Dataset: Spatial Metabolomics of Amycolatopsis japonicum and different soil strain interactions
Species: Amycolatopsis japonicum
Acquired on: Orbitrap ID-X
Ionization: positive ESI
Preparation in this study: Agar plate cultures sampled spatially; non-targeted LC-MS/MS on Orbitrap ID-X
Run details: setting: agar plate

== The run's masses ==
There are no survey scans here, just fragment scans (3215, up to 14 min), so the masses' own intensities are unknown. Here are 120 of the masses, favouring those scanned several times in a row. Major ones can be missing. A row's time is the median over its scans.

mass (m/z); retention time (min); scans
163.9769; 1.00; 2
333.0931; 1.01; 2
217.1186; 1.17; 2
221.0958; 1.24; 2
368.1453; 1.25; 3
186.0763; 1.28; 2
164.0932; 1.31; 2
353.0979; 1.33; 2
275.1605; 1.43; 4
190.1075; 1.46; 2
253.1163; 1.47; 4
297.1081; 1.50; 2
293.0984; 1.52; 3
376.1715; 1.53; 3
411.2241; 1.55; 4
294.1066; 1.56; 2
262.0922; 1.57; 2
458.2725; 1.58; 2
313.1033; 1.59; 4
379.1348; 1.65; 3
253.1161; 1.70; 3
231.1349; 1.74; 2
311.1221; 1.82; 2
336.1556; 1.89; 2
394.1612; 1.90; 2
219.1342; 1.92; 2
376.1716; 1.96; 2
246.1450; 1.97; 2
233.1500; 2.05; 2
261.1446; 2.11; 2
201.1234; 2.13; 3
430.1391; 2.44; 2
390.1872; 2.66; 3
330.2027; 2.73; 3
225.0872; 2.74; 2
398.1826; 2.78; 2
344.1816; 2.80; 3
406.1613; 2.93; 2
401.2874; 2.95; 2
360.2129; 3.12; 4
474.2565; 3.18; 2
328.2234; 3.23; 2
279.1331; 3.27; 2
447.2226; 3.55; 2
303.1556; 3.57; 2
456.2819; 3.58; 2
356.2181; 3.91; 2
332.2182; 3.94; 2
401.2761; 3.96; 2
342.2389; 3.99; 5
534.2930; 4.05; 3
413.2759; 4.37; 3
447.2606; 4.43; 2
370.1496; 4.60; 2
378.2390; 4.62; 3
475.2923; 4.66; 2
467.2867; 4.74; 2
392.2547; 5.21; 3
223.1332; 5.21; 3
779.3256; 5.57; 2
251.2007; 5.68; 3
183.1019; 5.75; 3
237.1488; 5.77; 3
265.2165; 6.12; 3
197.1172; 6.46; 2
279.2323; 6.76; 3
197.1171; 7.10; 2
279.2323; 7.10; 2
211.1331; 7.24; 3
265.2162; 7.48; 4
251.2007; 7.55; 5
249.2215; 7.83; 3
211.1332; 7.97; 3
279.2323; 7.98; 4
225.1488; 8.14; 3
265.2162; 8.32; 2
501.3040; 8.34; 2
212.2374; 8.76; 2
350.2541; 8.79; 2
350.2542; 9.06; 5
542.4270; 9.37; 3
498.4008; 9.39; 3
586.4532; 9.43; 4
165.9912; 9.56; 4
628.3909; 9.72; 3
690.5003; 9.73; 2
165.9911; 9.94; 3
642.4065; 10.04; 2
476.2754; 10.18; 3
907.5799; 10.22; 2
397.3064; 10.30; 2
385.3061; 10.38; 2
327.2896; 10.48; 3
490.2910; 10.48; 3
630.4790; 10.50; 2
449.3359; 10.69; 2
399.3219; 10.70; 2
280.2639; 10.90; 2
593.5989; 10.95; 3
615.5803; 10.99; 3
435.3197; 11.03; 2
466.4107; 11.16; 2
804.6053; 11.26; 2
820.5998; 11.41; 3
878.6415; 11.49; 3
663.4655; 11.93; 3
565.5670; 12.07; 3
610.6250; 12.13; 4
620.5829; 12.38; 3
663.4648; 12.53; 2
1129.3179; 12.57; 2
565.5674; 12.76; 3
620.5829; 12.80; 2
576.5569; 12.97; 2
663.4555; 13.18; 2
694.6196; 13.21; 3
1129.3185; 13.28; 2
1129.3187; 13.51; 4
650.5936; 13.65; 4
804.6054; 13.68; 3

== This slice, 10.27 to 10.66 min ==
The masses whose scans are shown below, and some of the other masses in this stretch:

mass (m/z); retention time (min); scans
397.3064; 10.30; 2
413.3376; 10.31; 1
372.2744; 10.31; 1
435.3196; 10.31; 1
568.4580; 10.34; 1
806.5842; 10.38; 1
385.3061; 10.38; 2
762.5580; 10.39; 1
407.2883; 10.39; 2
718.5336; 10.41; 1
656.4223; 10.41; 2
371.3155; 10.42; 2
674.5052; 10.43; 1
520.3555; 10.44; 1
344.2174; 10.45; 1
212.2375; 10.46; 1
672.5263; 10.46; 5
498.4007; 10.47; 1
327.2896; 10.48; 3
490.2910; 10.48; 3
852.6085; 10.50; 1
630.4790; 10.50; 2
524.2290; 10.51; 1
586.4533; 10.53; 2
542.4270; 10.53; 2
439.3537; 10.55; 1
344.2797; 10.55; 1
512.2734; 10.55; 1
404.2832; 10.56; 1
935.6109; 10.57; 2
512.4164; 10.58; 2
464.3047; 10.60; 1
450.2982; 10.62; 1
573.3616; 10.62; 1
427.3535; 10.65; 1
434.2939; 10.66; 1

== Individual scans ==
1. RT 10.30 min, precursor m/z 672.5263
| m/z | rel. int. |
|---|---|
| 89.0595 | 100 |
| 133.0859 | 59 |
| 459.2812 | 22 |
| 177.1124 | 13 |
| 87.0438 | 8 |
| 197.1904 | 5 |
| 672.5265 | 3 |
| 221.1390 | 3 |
Ion C34H74NO11+, likely [M+NH4]+ of C34H70O11; structure open. Likely class: Organooxygen compounds.
Peak formulas, by exact mass:
  87.0438: C4H7O2+
  89.0595: C4H9O2+
  133.0859: C6H13O3+
  177.1124: C8H17O4+
  197.1904: C13H25O+
  459.2812: C20H43O11+
  672.5265: C34H74NO11+ precursor
Candidates for C34H70O11 [M+NH4]+, with the chance of each:
  CCCCCCCCCCCCCCOCCOCCOCCOCCOCCOCCOCCOCCOCCOCCO 0.28
  CCCCCCCCCCCCC(C)OCCOCCOCCOCCOCCOCCOCCOCCOCCOCCO (in silico) 0.05
  none of these 0.67

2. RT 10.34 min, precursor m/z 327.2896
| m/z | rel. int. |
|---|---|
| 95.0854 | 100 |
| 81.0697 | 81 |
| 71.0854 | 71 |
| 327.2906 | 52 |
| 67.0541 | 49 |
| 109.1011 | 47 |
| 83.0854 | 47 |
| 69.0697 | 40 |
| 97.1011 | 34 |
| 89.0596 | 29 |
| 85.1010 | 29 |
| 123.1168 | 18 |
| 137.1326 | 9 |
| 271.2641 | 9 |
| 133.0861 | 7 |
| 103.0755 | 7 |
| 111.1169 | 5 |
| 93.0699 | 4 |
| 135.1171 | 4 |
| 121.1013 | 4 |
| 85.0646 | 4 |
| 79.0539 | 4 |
Ion formula C20H39O3+; adduct and structure open.
Peak formulas, by exact mass:
  67.0541: C5H7+
  69.0697: C5H9+
  71.0854: C5H11+
  81.0697: C6H9+
  83.0854: C6H11+
  85.1010: C6H13+
  93.0699: C7H9+
  95.0854: C7H11+
  97.1011: C7H13+
  103.0755: C5H11O2+
  109.1011: C8H13+
  111.1169: C8H15+
  123.1168: C9H15+
  137.1326: C10H17+
  271.2641: C17H35O2+
  327.2906: C20H39O3+ precursor

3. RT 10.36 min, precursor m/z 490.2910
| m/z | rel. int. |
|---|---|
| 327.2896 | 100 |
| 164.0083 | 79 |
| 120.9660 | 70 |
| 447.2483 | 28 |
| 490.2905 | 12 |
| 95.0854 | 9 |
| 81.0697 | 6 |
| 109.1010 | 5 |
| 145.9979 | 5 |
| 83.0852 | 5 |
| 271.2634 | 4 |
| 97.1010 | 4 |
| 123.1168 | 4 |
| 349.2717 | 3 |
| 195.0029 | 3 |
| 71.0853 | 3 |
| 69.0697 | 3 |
Ion C22H46NNaO7P+, likely [M+Na]+ of C22H46NO7P; structure open. Likely class: Glycerophospholipids.
Peak formulas, by exact mass:
  81.0697: C6H9+
  83.0852: C6H11+
  95.0854: C7H11+
  109.1010: C8H13+
  145.9979: C2H6NNaO3P+
  164.0083: C2H8NNaO4P+
  271.2634: C17H35O2+
  327.2896: C20H39O3+
  447.2483: C20H41NaO7P+
  490.2905: C22H46NNaO7P+ precursor

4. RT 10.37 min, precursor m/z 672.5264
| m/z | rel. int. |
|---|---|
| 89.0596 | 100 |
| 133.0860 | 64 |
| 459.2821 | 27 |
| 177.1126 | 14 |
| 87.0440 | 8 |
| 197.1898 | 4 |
Ion C34H74NO11+, likely [M+NH4]+ of C34H70O11; structure open. Likely class: Organooxygen compounds.
Peak formulas, by exact mass:
  87.0440: C4H7O2+
  89.0596: C4H9O2+
  133.0860: C6H13O3+
  177.1126: C8H17O4+
  197.1898: C13H25O+
Candidates for C34H70O11 [M+NH4]+, with the chance of each:
  CCCCCCCCCCCCCCOCCOCCOCCOCCOCCOCCOCCOCCOCCOCCO 0.28
  CCCCCCCCCCCCC(C)OCCOCCOCCOCCOCCOCCOCCOCCOCCOCCO (in silico) 0.05
  none of these 0.67

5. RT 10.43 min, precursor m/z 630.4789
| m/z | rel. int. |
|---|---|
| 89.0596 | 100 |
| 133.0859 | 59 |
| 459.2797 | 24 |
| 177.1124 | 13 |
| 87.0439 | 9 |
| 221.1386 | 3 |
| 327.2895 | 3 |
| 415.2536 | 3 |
Ion C31H68NO11+, likely [M+NH4]+ of C31H64O11; structure open. Likely class: Organooxygen compounds.
Peak formulas, by exact mass:
  87.0439: C4H7O2+
  89.0596: C4H9O2+
  133.0859: C6H13O3+
  177.1124: C8H17O4+
  459.2797: C20H43O11+
Candidates for C31H64O11 [M+NH4]+, with the chance of each:
  CCCCCCCCCCCOCCOCCOCCOCCOCCOCCOCCOCCOCCOCCO 0.13
  CCCCCCCCCC(C)OCCOCCOCCOCCOCCOCCOCCOCCOCCOCCO (in silico) 0.03
  none of these 0.84

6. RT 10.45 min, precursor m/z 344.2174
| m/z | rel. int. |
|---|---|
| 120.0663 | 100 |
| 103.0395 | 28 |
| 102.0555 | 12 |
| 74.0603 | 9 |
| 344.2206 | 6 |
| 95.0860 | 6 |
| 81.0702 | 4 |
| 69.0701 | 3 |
Small ions: 103.0395 C4H7O3+, 102.0555 C4H8NO2+, 95.0860 C7H11+, 74.0603 C3H8NO+. No formula scored well. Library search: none.

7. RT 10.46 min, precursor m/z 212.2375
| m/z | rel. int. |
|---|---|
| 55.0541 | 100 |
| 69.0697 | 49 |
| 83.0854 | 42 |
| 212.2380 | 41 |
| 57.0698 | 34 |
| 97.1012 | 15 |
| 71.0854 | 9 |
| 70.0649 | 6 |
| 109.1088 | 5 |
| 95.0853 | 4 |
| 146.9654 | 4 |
Ion formula C14H30N+; adduct and structure open.
Peak formulas, by exact mass:
  55.0541: C4H7+
  57.0698: C4H9+
  69.0697: C5H9+
  70.0649: C4H8N+
  71.0854: C5H11+
  83.0854: C6H11+
  95.0853: C7H11+
  97.1012: C7H13+
  212.2380: C14H30N+ precursor

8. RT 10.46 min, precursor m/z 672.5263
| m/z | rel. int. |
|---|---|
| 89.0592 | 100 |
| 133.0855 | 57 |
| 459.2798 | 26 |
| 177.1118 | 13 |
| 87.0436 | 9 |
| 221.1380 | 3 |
Ion C34H74NO11+, likely [M+NH4]+ of C34H70O11; structure open. Likely class: Organooxygen compounds.
Peak formulas, by exact mass:
  87.0436: C4H7O2+
  89.0592: C4H9O2+
  133.0855: C6H13O3+
  177.1118: C8H17O4+
  459.2798: C20H43O11+
Candidates for C34H70O11 [M+NH4]+, with the chance of each:
  CCCCCCCCCCCCCCOCCOCCOCCOCCOCCOCCOCCOCCOCCOCCO 0.28
  CCCCCCCCCCCCC(C)OCCOCCOCCOCCOCCOCCOCCOCCOCCOCCO (in silico) 0.05
  none of these 0.67

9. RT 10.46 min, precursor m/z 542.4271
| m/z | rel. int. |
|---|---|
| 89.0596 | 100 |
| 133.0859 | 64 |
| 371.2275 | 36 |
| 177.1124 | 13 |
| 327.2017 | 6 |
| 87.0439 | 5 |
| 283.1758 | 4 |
Ion C27H60NO9+, likely [M+NH4]+ of C27H56O9; structure open. Likely class: Organooxygen compounds.
Peak formulas, by exact mass:
  87.0439: C4H7O2+
  89.0596: C4H9O2+
  133.0859: C6H13O3+
  177.1124: C8H17O4+
  327.2017: C14H31O8+
  371.2275: C16H35O9+
Candidates for C27H56O9 [M+NH4]+, with the chance of each:
  CCCCCCCCCCCOCCOCCOCCOCCOCCOCCOCCOCCO 0.18
  CCCCCCCCCC(C)OCCOCCOCCOCCOCCOCCOCCOCCO (in silico) 0.10
  CCCCCCCCC(CC)OCCOCCOCCOCCOCCOCCOCCOCCO (in silico) 0.04
  none of these 0.68

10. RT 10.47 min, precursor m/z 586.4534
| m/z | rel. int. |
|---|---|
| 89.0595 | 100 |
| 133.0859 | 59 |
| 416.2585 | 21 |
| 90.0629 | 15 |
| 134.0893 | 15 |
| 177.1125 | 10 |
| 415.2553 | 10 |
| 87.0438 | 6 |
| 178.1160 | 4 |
Ion C29H64NO10+, likely [M+NH4]+ of C29H60O10; structure open.
Peak formulas, by exact mass:
  87.0438: C4H7O2+
  89.0595: C4H9O2+
  133.0859: C6H13O3+
  177.1125: C8H17O4+
Candidates for C29H60O10 [M+NH4]+, with the chance of each:
  CCCCCCCCCCCOCCOCCOCCOCCOCCOCCOCCOCCOCCO 0.17
  CCCCCCCCCC(C)OCCOCCOCCOCCOCCOCCOCCOCCOCCO (in silico) 0.05
  none of these 0.78

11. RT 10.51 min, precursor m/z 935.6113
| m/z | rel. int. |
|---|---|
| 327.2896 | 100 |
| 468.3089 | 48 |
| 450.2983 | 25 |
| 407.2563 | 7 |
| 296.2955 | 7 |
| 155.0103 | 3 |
Ion formula C44H93N2O14P2+; adduct and structure open. Likely class: Glycerophospholipids.
Peak formulas, by exact mass:
  296.2955: C19H38NO+
  327.2896: C20H39O3+

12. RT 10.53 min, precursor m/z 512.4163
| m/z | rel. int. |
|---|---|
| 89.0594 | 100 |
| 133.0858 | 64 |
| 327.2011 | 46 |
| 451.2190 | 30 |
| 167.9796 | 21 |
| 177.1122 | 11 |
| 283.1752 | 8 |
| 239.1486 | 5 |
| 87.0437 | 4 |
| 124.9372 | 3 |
Ion C26H58NO8+, likely [M+NH4]+ of C26H54O8; structure open. Likely class: Organooxygen compounds.
Peak formulas, by exact mass:
  89.0594: C4H9O2+
  133.0858: C6H13O3+
  177.1122: C8H17O4+
  239.1486: C10H23O6+
  283.1752: C12H27O7+
  327.2011: C14H31O8+

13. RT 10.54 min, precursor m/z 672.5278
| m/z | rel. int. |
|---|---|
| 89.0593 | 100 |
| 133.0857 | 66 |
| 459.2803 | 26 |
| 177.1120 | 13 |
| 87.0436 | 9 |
Ion C34H74NO11+, likely [M+NH4]+ of C34H70O11; structure open. Likely class: Organooxygen compounds.
Peak formulas, by exact mass:
  87.0436: C4H7O2+
  89.0593: C4H9O2+
  133.0857: C6H13O3+
  177.1120: C8H17O4+
  459.2803: C20H43O11+
Candidates for C34H70O11 [M+NH4]+, with the chance of each:
  CCCCCCCCCCCCCCOCCOCCOCCOCCOCCOCCOCCOCCOCCOCCO 0.28
  CCCCCCCCCCCCC(C)OCCOCCOCCOCCOCCOCCOCCOCCOCCOCCO (in silico) 0.05
  none of these 0.67

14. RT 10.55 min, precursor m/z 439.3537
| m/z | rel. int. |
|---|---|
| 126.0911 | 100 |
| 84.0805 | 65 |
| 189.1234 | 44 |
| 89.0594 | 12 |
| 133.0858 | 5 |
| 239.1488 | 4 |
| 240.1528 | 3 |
Candidate ion formulas, none certain: C25H47N2O4+, score 0.86. Top candidate: [M+H]+ of C25H46N2O4. If C25H47N2O4+: fragments: 189.1234 C8H17N2O3+, 126.0911 C7H12NO+, 84.0805 C5H10N+. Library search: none.

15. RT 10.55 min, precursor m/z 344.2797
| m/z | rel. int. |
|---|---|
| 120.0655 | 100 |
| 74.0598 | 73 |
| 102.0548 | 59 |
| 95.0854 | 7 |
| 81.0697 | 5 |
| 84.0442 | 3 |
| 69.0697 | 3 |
Ion formula C19H38NO4+; adduct and structure open. Likely class: Carboxylic acids and derivatives.
Peak formulas, by exact mass:
  74.0598: C3H8NO+
  81.0697: C6H9+
  95.0854: C7H11+
  102.0548: C4H8NO2+
  120.0655: C4H10NO3+

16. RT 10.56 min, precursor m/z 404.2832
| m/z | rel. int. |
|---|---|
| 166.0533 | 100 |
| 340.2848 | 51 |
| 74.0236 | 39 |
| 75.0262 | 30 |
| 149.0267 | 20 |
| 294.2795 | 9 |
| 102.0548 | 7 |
Ion C21H42NO4S+, likely [M+H]+ of C21H41NO4S; structure open. Likely class: Carboxylic acids and derivatives.
Peak formulas, by exact mass:
  74.0236: C2H4NO2+
  75.0262: C3H7S+
  102.0548: C4H8NO2+
  149.0267: C5H9O3S+
  166.0533: C5H12NO3S+
  294.2795: C19H36NO+
  340.2848: C20H38NO3+
Candidates for C21H41NO4S [M+H]+, with the chance of each:
  2-(hexadecanoylamino)-4-methylsulfinylbutanoic acid, CCCCCCCCCCCCCCCC(=O)NC(CCS(C)=O)C(=O)O (in silico) 0.16
  none of these 0.84

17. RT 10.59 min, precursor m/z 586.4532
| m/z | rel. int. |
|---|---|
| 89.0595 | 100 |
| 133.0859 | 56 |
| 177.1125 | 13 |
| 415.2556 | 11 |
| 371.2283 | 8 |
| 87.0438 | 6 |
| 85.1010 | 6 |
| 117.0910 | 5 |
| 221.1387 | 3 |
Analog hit: Polidocanol | CCCCCCCCCCCCOCCOCCOCCOCCOCCOCCOCCOCCOCCO | [M+NH4]+ | delta -14.0157 | -CH2. So [M+NH4]+ of C29H60O10. Reads as one CH2 fewer (demethylated form or lower homolog). Treat the relationship as a lead only.
Peak formulas, by exact mass:
  85.1010: C6H13+
  87.0438: C4H7O2+
  89.0595: C4H9O2+
  117.0910: C6H13O2+
  133.0859: C6H13O3+
  177.1125: C8H17O4+
  221.1387: C10H21O5+
  371.2283: C16H35O9+

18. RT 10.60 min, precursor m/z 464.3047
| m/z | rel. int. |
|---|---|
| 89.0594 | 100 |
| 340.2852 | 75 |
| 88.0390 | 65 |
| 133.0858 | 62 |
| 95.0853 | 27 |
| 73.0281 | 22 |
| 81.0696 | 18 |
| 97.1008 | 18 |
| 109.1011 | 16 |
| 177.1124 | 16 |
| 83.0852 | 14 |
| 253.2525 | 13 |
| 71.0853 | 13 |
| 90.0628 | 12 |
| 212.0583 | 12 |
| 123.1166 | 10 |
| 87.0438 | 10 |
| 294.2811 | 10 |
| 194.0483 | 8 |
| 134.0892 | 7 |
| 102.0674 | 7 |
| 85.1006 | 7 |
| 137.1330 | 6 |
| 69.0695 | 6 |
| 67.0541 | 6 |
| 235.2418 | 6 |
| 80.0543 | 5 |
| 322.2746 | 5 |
Candidate ion formulas, none certain: C23H46NO6S+, score 0.78. If C23H46NO6S+: fragment formulas: 340.2852 C20H38NO3+, 322.2746 C20H36NO2+, 253.2525 C17H33O+, 235.2418 C17H31+, 212.0583 C6H14NO5S+, 194.0483 C6H12NO4S+, 137.1330 C10H17+, 123.1166 C9H15+, 109.1011 C8H13+, 97.1008 C7H13+, 95.0853 C7H11+, 88.0390 C3H6NO2+, 87.0438 C4H7O2+, 85.1006 C6H13+, 83.0852 C6H11+, 81.0696 C6H9+, 73.0281 C3H5O2+, 71.0853 C5H11+, 69.0695 C5H9+, 67.0541 C5H7+. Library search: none.

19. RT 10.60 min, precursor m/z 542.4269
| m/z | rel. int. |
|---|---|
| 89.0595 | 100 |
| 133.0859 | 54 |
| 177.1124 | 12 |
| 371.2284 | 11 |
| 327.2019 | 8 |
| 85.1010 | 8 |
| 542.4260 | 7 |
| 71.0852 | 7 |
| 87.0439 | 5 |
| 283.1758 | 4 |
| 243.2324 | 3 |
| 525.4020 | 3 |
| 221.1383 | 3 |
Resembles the [M+NH4]+ spectrum of Polidocanol (CCCCCCCCCCCCOCCOCCOCCOCCOCCOCCOCCOCCOCCO, m/z 600.4681); the precursor differs by -C3H6O. Formula C27H56O9, [M+NH4]+. The link is tentative.
Peak formulas, by exact mass:
  71.0852: C5H11+
  85.1010: C6H13+
  87.0439: C4H7O2+
  89.0595: C4H9O2+
  133.0859: C6H13O3+
  177.1124: C8H17O4+
  221.1383: C10H21O5+
  243.2324: C15H31O2+
  283.1758: C12H27O7+
  327.2019: C14H31O8+
  371.2284: C16H35O9+
  542.4260: C27H60NO9+ precursor

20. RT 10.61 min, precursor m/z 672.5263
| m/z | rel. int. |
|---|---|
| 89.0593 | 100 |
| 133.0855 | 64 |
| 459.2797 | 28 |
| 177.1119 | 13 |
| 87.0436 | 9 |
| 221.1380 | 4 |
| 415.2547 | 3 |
Ion C34H74NO11+, likely [M+NH4]+ of C34H70O11; structure open. Likely class: Organooxygen compounds.
Peak formulas, by exact mass:
  87.0436: C4H7O2+
  89.0593: C4H9O2+
  133.0855: C6H13O3+
  177.1119: C8H17O4+
  459.2797: C20H43O11+
Candidates for C34H70O11 [M+NH4]+, with the chance of each:
  CCCCCCCCCCCCCCOCCOCCOCCOCCOCCOCCOCCOCCOCCOCCO 0.28
  CCCCCCCCCCCCC(C)OCCOCCOCCOCCOCCOCCOCCOCCOCCOCCO (in silico) 0.05
  none of these 0.67

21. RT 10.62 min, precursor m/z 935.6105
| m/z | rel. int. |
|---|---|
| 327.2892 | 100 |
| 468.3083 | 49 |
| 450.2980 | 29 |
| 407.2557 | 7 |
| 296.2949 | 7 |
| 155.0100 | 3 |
Ion formula C44H93N2O14P2+; adduct and structure open. Likely class: Glycerophospholipids.
Peak formulas, by exact mass:
  296.2949: C19H38NO+
  327.2892: C20H39O3+
  407.2557: C20H40O6P+
  450.2980: C22H45NO6P+
  468.3083: C22H47NO7P+

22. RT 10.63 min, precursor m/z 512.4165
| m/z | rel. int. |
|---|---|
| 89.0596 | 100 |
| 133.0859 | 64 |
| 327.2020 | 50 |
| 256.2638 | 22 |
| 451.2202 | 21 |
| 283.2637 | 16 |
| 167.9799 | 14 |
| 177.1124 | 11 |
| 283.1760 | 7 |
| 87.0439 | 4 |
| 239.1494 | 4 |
Ion formula C26H58NO8+; adduct and structure open. Likely class: Organooxygen compounds.
Peak formulas, by exact mass:
  87.0439: C4H7O2+
  89.0596: C4H9O2+
  133.0859: C6H13O3+
  177.1124: C8H17O4+
  239.1494: C10H23O6+
  256.2638: C16H34NO+
  283.1760: C12H27O7+
  327.2020: C14H31O8+

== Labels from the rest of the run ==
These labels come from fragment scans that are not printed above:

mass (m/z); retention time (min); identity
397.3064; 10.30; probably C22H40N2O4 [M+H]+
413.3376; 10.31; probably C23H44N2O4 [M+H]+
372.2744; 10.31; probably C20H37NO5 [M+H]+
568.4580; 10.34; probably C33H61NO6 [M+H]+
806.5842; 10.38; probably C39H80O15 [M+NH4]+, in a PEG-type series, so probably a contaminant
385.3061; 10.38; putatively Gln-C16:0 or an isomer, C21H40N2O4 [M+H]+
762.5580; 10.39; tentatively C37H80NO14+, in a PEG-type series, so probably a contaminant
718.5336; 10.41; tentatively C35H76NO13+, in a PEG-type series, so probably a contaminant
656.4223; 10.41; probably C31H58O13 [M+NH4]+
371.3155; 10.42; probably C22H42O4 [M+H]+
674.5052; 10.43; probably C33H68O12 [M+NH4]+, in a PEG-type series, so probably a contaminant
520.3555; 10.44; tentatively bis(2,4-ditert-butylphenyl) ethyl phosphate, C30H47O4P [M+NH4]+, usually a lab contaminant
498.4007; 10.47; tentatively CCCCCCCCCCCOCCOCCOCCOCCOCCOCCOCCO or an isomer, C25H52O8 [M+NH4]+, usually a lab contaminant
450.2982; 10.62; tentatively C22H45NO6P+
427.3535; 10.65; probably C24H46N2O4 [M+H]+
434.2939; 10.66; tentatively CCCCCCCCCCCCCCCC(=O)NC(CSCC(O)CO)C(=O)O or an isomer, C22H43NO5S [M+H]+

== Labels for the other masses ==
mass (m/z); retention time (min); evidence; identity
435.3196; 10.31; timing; probably [M+Na]+ of the molecule that gives 413.3376 (C23H44N2O4)
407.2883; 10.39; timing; probably [M+Na]+ of the molecule that gives 385.3061 (putatively Gln-C16:0 or an isomer)
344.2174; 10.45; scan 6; unknown
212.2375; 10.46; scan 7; C14H30N+
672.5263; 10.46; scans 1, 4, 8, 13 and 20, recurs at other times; probably C34H70O11 [M+NH4]+ (perhaps background, or a peak's tail)
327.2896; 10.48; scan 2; C20H39O3+
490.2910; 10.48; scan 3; probably C22H46NO7P [M+Na]+
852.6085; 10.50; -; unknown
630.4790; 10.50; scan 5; probably C31H64O11 [M+NH4]+, in a PEG-type series, so probably a contaminant
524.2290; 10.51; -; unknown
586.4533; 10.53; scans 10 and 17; probably C29H60O10 [M+NH4]+, in a PEG-type series, so probably a contaminant
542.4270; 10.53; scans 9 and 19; probably C27H56O9 [M+NH4]+, in a PEG-type series, so probably a contaminant
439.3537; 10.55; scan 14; unknown
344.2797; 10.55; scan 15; C19H38NO4+
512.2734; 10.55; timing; probably [M+2Na-H]+ of the molecule that gives 490.2910 (C22H46NO7P)
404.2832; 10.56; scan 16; probably C21H41NO4S [M+H]+
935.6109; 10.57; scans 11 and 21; C44H93N2O14P2+
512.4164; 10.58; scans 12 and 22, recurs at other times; probably C26H54O8 [M+NH4]+ (perhaps background, or a peak's tail)
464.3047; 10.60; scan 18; unknown
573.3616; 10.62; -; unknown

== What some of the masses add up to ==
- At 10.31 min, 2 masses probably come from one molecule, C23H44N2O4: 413.3376 [M+H]+ and 435.3196 [M+Na]+.
- At 10.38 min, 2 masses probably come from one molecule, putatively Gln-C16:0 or an isomer (C21H40N2O4): 385.3061 [M+H]+ and 407.2883 [M+Na]+.
- At 10.48 min, 2 masses probably come from one molecule, C22H46NO7P: 490.2910 [M+Na]+ and 512.2734 [M+2Na-H]+.